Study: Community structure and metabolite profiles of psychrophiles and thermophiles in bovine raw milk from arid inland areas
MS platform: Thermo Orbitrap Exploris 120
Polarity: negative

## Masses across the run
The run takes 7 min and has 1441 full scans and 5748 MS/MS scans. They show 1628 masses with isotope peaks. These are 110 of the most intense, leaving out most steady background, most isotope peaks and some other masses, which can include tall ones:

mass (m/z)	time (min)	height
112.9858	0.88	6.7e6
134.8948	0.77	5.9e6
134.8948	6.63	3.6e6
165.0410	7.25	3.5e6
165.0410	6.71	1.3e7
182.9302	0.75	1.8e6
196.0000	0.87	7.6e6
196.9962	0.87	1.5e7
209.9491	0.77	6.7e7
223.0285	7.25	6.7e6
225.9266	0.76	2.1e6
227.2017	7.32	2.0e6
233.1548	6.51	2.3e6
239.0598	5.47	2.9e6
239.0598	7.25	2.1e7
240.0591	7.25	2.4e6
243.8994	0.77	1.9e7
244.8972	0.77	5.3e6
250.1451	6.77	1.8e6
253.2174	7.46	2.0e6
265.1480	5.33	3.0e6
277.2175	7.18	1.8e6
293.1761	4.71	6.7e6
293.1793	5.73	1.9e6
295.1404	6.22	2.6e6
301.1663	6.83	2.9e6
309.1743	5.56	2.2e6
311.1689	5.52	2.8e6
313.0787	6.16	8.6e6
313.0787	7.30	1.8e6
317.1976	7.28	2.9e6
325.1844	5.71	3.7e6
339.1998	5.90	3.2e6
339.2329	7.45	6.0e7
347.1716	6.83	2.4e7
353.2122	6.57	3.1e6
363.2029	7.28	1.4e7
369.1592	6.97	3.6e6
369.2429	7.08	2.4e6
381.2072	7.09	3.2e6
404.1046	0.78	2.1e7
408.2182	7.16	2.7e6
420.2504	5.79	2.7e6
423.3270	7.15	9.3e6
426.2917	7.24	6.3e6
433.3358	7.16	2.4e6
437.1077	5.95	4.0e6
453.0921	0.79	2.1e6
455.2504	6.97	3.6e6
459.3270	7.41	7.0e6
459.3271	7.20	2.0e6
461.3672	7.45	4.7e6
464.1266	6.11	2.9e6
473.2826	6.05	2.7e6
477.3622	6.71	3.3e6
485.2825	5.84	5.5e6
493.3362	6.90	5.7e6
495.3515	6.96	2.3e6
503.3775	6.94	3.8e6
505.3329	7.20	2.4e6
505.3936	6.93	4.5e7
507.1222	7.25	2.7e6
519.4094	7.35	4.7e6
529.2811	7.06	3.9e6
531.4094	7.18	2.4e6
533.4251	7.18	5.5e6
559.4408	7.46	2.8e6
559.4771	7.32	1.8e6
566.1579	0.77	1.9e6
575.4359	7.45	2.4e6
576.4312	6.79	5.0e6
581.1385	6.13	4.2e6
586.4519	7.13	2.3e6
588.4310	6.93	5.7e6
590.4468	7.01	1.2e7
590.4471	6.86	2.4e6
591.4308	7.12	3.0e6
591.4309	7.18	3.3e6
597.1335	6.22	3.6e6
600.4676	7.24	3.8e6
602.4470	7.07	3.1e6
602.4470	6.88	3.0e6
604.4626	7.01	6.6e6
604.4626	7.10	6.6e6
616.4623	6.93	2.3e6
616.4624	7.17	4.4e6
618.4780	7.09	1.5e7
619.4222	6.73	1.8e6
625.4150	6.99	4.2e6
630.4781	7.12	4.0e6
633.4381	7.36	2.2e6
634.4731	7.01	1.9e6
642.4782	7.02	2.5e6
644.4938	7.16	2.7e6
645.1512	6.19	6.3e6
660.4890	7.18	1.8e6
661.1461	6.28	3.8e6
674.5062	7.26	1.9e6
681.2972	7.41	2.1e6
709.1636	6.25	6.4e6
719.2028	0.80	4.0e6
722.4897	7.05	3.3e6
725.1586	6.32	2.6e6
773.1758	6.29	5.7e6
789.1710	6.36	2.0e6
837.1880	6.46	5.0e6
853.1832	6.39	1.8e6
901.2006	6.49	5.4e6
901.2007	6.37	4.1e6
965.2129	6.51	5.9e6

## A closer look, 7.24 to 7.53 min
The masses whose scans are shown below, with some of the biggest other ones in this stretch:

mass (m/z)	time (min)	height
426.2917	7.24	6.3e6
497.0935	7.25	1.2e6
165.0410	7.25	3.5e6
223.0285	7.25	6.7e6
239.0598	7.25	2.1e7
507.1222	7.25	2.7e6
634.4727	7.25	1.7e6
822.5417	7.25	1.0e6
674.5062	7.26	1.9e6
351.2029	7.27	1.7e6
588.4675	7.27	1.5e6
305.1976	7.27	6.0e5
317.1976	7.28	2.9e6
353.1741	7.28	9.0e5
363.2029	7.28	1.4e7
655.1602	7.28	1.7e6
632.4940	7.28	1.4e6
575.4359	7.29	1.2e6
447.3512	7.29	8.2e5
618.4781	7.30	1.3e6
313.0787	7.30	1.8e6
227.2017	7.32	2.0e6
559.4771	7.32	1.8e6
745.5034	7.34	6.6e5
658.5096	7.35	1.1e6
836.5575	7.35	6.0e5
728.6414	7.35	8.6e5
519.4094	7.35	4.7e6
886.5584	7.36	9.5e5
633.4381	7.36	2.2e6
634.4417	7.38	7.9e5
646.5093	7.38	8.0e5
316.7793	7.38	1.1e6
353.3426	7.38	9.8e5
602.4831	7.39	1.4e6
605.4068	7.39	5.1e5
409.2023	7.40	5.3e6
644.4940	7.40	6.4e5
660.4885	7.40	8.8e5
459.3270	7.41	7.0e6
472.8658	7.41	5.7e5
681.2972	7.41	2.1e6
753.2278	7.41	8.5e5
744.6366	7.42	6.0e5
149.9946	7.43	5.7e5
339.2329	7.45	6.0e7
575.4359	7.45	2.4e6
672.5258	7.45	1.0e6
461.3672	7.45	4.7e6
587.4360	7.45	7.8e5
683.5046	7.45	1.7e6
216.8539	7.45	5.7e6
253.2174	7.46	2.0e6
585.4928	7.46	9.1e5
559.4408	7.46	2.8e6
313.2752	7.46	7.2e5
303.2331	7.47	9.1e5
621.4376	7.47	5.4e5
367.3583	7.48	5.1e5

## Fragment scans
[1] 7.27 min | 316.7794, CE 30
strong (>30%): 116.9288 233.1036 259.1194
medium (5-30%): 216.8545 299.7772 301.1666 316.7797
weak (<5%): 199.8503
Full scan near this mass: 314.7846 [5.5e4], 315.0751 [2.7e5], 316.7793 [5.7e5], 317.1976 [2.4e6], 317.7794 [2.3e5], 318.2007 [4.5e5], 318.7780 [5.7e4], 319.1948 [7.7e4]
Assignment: Likely inorganic or metal-containing ion. This scan alone may not settle the call. Confidence 0.78. The spectrum may be mixed.

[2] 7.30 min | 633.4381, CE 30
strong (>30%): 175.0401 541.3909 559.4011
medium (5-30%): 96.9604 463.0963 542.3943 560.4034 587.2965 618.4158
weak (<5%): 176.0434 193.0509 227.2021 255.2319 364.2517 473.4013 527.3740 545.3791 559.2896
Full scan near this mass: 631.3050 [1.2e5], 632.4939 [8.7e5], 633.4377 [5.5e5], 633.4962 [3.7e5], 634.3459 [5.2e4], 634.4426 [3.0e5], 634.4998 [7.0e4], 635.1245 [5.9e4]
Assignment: The ion is C37H61O8-. Confidence 1.00. Class: Cinnamic acids and derivatives.
Peaks: m/z 559.4011 C34H55O6- (C3H6O2 lost) | m/z 541.3909 C34H53O5- (C3H8O3 lost) | m/z 193.0509 C10H9O4- | m/z 175.0401 C10H7O3-

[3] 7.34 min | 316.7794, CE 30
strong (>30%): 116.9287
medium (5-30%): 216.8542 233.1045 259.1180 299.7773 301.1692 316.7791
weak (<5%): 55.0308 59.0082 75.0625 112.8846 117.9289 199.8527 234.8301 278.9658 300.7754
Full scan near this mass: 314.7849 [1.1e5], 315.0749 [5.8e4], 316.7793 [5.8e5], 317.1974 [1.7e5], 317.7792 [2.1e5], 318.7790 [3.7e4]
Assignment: Likely inorganic or metal-containing ion. Confidence 0.80.

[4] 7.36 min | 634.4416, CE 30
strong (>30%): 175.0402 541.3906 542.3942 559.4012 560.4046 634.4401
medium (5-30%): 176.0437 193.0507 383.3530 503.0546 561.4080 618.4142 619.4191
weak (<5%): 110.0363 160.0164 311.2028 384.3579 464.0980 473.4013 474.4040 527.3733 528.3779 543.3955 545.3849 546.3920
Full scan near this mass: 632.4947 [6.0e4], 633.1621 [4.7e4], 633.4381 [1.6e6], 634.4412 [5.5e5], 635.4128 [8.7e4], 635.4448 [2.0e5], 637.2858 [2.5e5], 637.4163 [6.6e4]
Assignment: The ion is C37H61O8-. Confidence 0.98. Class: Cinnamic acids and derivatives. The selected precursor is its M+1 isotope peak.

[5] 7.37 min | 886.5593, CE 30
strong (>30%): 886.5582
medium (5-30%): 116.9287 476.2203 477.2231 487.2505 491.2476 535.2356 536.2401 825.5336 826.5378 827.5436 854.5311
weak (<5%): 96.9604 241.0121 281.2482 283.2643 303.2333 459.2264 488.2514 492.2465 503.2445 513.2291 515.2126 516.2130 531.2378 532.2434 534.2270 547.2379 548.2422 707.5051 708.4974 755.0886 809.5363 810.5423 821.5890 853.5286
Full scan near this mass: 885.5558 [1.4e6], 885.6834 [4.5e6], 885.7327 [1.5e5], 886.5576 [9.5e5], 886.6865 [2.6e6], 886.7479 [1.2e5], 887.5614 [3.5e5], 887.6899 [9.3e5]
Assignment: Best ion formula, uncertain: C55H73N4O6-. Confidence 0.79. Class: Tetrapyrroles and derivatives. The selected precursor is its M+1 isotope peak. The spectrum may be mixed.

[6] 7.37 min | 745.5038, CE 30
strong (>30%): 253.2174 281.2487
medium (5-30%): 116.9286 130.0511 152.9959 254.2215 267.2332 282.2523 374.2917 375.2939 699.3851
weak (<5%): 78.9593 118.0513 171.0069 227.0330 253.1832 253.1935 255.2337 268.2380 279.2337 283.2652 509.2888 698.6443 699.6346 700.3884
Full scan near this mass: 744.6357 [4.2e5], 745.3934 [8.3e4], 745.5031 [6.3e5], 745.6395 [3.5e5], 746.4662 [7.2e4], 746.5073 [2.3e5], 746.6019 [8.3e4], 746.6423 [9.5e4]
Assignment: PG 34:2, C40H75O10P, [M-H]-; phosphatidylglycerol (or its isomer BMP) by its class-specific fragments. Sum composition; the individual chains are not resolved.
Peaks: m/z 281.2487 C18H33O2- | m/z 267.2332 C17H31O2- | m/z 253.2174 C16H29O2- | m/z 152.9959 C3H6O5P-

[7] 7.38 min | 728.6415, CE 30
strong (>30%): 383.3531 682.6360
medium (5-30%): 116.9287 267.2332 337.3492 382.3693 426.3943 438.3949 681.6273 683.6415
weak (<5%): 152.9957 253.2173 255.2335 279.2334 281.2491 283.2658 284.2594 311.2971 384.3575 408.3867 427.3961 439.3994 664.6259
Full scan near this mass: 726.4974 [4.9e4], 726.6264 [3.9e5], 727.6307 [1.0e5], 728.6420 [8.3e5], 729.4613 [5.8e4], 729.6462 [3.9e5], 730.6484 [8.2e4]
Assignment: The ion is C43H86NO7-. Confidence 1.00. Class: Sphingolipids.
Peaks: m/z 682.6360 C42H84NO5- (CH2O2 lost) | m/z 438.3949 C27H52NO3- | m/z 426.3943 C26H52NO3- | m/z 383.3531 C24H47O3- | m/z 382.3693 C24H48NO2- | m/z 337.3492 C23H45O- | m/z 281.2491 C18H33O2- | m/z 279.2334 C18H31O2- | m/z 267.2332 C17H31O2-

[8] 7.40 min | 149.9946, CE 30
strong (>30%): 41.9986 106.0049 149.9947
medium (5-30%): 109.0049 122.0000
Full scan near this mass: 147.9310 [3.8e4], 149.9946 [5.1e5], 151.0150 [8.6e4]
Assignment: Likely formula C5HN3O3 ([M-H]-, ion C5N3O3-).

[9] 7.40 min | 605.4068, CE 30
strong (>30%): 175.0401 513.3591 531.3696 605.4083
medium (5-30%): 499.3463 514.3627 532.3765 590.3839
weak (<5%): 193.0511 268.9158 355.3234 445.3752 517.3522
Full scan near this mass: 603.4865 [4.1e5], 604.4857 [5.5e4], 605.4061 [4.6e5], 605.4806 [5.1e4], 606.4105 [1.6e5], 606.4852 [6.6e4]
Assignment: The ion is C35H57O8-. Confidence 1.00. Class: Cinnamic acids and derivatives.
Peaks: m/z 605.4083 C35H57O8- (precursor) | m/z 590.3839 C34H54O8-• | m/z 532.3765 C32H52O6-• | m/z 531.3696 C32H51O6- (C3H6O2 lost) | m/z 513.3591 C32H49O5- (C3H8O3 lost) | m/z 499.3463 C31H47O5- | m/z 355.3234 C22H43O3- | m/z 193.0511 C10H9O4- | m/z 175.0401 C10H7O3-

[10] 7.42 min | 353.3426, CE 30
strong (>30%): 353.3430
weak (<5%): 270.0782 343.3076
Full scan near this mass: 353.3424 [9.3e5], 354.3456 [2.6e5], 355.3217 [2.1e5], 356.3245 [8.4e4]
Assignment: Best ion formula, uncertain: C23H45O2-. Possibly formed in the source.

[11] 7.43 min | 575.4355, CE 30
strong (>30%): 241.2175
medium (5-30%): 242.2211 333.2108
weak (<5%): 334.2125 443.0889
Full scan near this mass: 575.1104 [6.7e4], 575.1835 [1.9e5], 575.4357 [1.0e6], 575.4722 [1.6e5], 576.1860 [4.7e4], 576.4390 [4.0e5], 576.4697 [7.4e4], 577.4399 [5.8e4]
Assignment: Candidate ion formulas, none certain: C34H60N2O3P- 0.76. If right, neutral C34H61N2O3P, [M-H]-. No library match.

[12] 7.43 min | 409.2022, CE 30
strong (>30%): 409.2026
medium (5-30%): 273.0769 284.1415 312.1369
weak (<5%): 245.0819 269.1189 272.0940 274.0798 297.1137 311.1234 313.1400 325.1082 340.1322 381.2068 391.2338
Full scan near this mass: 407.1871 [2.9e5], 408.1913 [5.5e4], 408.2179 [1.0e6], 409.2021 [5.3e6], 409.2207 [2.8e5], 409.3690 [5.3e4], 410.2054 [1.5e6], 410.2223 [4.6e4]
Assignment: Likely formula C25H30O5 ([M-H]-, ion C25H29O5-). Confidence 1.00.
Structure candidates for C25H30O5 [M-H]-, most likely first: CC(C)=CCC1C(C)=CCC2(C)C(=O)c3c(c(C=O)c(O)c(O)c3C(C)C)C(=O)C12 0.15 | Heliocide H4, CC(C)=CCC1C(C)=CCC2C(=O)c3c(C=O)c(O)c(O)c(C(C)C)c3C(=O)C21C 0.09 | CC(C)=CCCC1=CCC2(C)C(=O)c3c(c(C=O)c(O)c(O)c3C(C)C)C(=O)C2C1 0.09 | CC(C)=CCCC1=CCC2C(=O)c3c(C=O)c(O)c(O)c(C(C)C)c3C(=O)C2(C)C1 0.09 | not listed 0.58
Peaks: m/z 409.2026 C25H29O5- (precursor) | m/z 312.1369 C19H20O4-• | m/z 297.1137 C18H17O4- | m/z 284.1415 C18H20O3-• | m/z 273.0769 C15H13O5-

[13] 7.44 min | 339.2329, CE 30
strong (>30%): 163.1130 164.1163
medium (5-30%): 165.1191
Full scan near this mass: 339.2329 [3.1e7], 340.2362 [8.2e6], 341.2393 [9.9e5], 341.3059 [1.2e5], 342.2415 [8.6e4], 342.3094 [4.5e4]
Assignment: [M-H]- of C23H32O2, probably 2,2`-Methylenebis(6-tert-butyl-p-cresol), Cc1cc(Cc2cc(C)cc(C(C)(C)C)c2O)c(O)c(C(C)(C)C)c1. Much of the strong signal is not assigned to this ion.

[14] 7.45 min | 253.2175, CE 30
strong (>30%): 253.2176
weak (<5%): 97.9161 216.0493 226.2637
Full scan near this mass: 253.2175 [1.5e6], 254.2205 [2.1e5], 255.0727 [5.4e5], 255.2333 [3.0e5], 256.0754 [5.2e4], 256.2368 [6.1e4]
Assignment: Best ion formula, uncertain: C16H29O2-.

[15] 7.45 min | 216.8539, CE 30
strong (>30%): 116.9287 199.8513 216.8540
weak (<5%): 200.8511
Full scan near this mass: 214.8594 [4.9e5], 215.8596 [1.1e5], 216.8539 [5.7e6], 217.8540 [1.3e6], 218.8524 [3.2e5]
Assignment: Likely inorganic or metal-containing ion. Confidence 0.80.

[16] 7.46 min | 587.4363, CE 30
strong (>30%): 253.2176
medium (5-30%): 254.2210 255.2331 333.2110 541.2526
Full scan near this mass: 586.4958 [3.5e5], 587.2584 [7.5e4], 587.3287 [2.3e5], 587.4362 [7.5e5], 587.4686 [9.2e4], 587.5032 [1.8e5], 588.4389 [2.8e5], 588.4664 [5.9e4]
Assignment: Best ion formula, uncertain: C36H59O6-. Another ion of the same compound would help confirm this. Confidence 0.75.
Peaks: m/z 255.2331 C16H31O2- | m/z 253.2176 C16H29O2-

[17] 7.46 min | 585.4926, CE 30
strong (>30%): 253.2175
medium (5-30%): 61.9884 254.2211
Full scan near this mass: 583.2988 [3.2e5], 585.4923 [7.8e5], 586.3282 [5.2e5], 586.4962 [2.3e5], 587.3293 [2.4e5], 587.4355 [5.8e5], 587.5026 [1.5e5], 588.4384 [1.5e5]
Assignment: Candidate ion formulas, none certain: C38H65O4- 0.09. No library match.

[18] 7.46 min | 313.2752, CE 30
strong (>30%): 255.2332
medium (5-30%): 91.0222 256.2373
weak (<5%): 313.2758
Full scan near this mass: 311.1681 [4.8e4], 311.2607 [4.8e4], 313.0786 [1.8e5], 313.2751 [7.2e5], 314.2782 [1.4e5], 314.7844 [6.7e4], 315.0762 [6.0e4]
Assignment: Tentatively the lipid FA 19:0;O (C19H38O3, [M-H]-). Confidence 0.51.
Peaks: m/z 313.2758 C19H37O3- (precursor) | m/z 255.2332 C16H31O2- (C3H6O lost)

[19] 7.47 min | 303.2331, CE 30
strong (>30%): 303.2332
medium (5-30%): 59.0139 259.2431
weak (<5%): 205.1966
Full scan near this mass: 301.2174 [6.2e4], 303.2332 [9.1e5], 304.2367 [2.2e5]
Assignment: The ion is C20H31O2-. Confidence 1.00. Class: Fatty Acyls. Possibly formed in the source.
Peaks: m/z 303.2332 C20H31O2- (precursor) | m/z 259.2431 C19H31- (CO2 lost) | m/z 205.1966 C15H25- (C5H6O2 lost) | m/z 59.0139 C2H3O2-

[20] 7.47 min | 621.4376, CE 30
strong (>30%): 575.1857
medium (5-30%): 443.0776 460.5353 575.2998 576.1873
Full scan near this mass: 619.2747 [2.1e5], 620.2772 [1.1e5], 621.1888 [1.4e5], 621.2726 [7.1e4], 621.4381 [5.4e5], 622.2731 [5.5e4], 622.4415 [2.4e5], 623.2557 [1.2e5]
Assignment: Best ion formula, uncertain: C36H61O8-. Much of the strong signal is not assigned to this ion.

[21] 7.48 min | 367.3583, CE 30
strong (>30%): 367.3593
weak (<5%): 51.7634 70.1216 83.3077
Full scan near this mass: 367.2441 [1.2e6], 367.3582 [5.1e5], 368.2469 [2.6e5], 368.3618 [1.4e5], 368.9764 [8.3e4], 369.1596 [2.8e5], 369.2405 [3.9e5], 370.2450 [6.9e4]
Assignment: Best ion formula, uncertain: C24H47O2-. This scan alone may not settle the call. The spectrum may be mixed.

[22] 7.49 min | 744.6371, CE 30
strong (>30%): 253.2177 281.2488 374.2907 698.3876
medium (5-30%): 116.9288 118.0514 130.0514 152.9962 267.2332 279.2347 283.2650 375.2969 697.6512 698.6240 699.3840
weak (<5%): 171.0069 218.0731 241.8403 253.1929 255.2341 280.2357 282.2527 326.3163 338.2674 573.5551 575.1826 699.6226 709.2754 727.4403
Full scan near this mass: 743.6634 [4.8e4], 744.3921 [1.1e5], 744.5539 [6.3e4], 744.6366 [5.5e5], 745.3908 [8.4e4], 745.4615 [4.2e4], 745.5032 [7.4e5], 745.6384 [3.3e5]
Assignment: The ion is C43H86NO8-. Another ion of the same compound would help confirm this. Confidence 0.91.
Peaks: m/z 374.2907 C20H40NO5- | m/z 283.2650 C18H35O2- | m/z 281.2488 C18H33O2- | m/z 279.2347 C18H31O2- | m/z 267.2332 C17H31O2- | m/z 255.2341 C16H31O2- | m/z 253.2177 C16H29O2- | m/z 130.0514 C5H8NO3- | m/z 118.0514 C4H8NO3-

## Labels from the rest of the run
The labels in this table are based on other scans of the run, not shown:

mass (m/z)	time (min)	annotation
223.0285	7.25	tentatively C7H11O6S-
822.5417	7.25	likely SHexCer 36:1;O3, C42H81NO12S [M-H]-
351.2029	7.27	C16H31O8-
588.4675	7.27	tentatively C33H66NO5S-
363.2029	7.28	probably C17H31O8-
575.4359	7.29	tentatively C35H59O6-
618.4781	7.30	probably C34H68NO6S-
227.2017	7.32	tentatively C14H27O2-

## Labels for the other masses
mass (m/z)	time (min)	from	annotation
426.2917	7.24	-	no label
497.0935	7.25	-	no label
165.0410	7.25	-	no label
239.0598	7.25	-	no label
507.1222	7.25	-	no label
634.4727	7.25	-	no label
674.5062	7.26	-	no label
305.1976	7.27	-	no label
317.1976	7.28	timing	probably [M-H]- of the molecule that gives 363.2029 (C16H30O6)
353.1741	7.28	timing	probably [M+Cl]- of the molecule that gives 363.2029 (C16H30O6)
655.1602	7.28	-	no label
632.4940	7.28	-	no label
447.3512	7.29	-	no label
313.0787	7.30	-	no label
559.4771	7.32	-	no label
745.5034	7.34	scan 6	PG 34:2 or its isomer BMP, C40H75O10P [M-H]-
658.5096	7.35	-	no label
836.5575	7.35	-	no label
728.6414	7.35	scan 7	C43H86NO7-
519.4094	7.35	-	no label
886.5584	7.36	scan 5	perhaps an isotope peak of C55H73N4O6-
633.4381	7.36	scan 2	C37H61O8-
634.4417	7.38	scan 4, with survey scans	probably an isotope peak of 633.4381
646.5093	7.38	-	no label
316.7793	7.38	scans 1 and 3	probably an inorganic or metal-containing ion
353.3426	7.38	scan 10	tentatively C23H45O2-
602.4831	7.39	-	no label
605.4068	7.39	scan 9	C35H57O8-
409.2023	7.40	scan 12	probably C25H30O5 [M-H]-
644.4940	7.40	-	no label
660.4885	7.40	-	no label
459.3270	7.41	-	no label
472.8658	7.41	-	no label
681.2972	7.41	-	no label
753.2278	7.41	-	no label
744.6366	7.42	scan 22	probably C43H86NO8-
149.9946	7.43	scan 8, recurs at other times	probably C5HN3O3 [M-H]- (perhaps background, or a peak's tail)
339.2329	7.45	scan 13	likely 2,2`-Methylenebis(6-tert-butyl-p-cresol), C23H32O2 [M-H]- (the spectrum may be mixed), usually a lab contaminant
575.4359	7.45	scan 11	no label
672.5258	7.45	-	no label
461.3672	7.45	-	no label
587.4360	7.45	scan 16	tentatively C36H59O6-
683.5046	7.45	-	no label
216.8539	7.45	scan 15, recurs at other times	probably an inorganic or metal-containing ion (perhaps background, or a peak's tail)
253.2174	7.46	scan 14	tentatively C16H29O2-
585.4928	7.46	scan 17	no label
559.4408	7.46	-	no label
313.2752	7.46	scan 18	tentatively FA 19:0;O, C19H38O3 [M-H]-
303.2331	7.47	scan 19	C20H31O2-
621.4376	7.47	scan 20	tentatively C36H61O8- (the spectrum may be mixed)
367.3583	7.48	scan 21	tentatively C24H47O2- (the spectrum may be mixed)

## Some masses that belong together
- At 7.28 min, 3 masses probably come from one molecule, C16H30O6: 363.2029 [M+HCOO]-, 317.1976 [M-H]- and 353.1741 [M+Cl]-.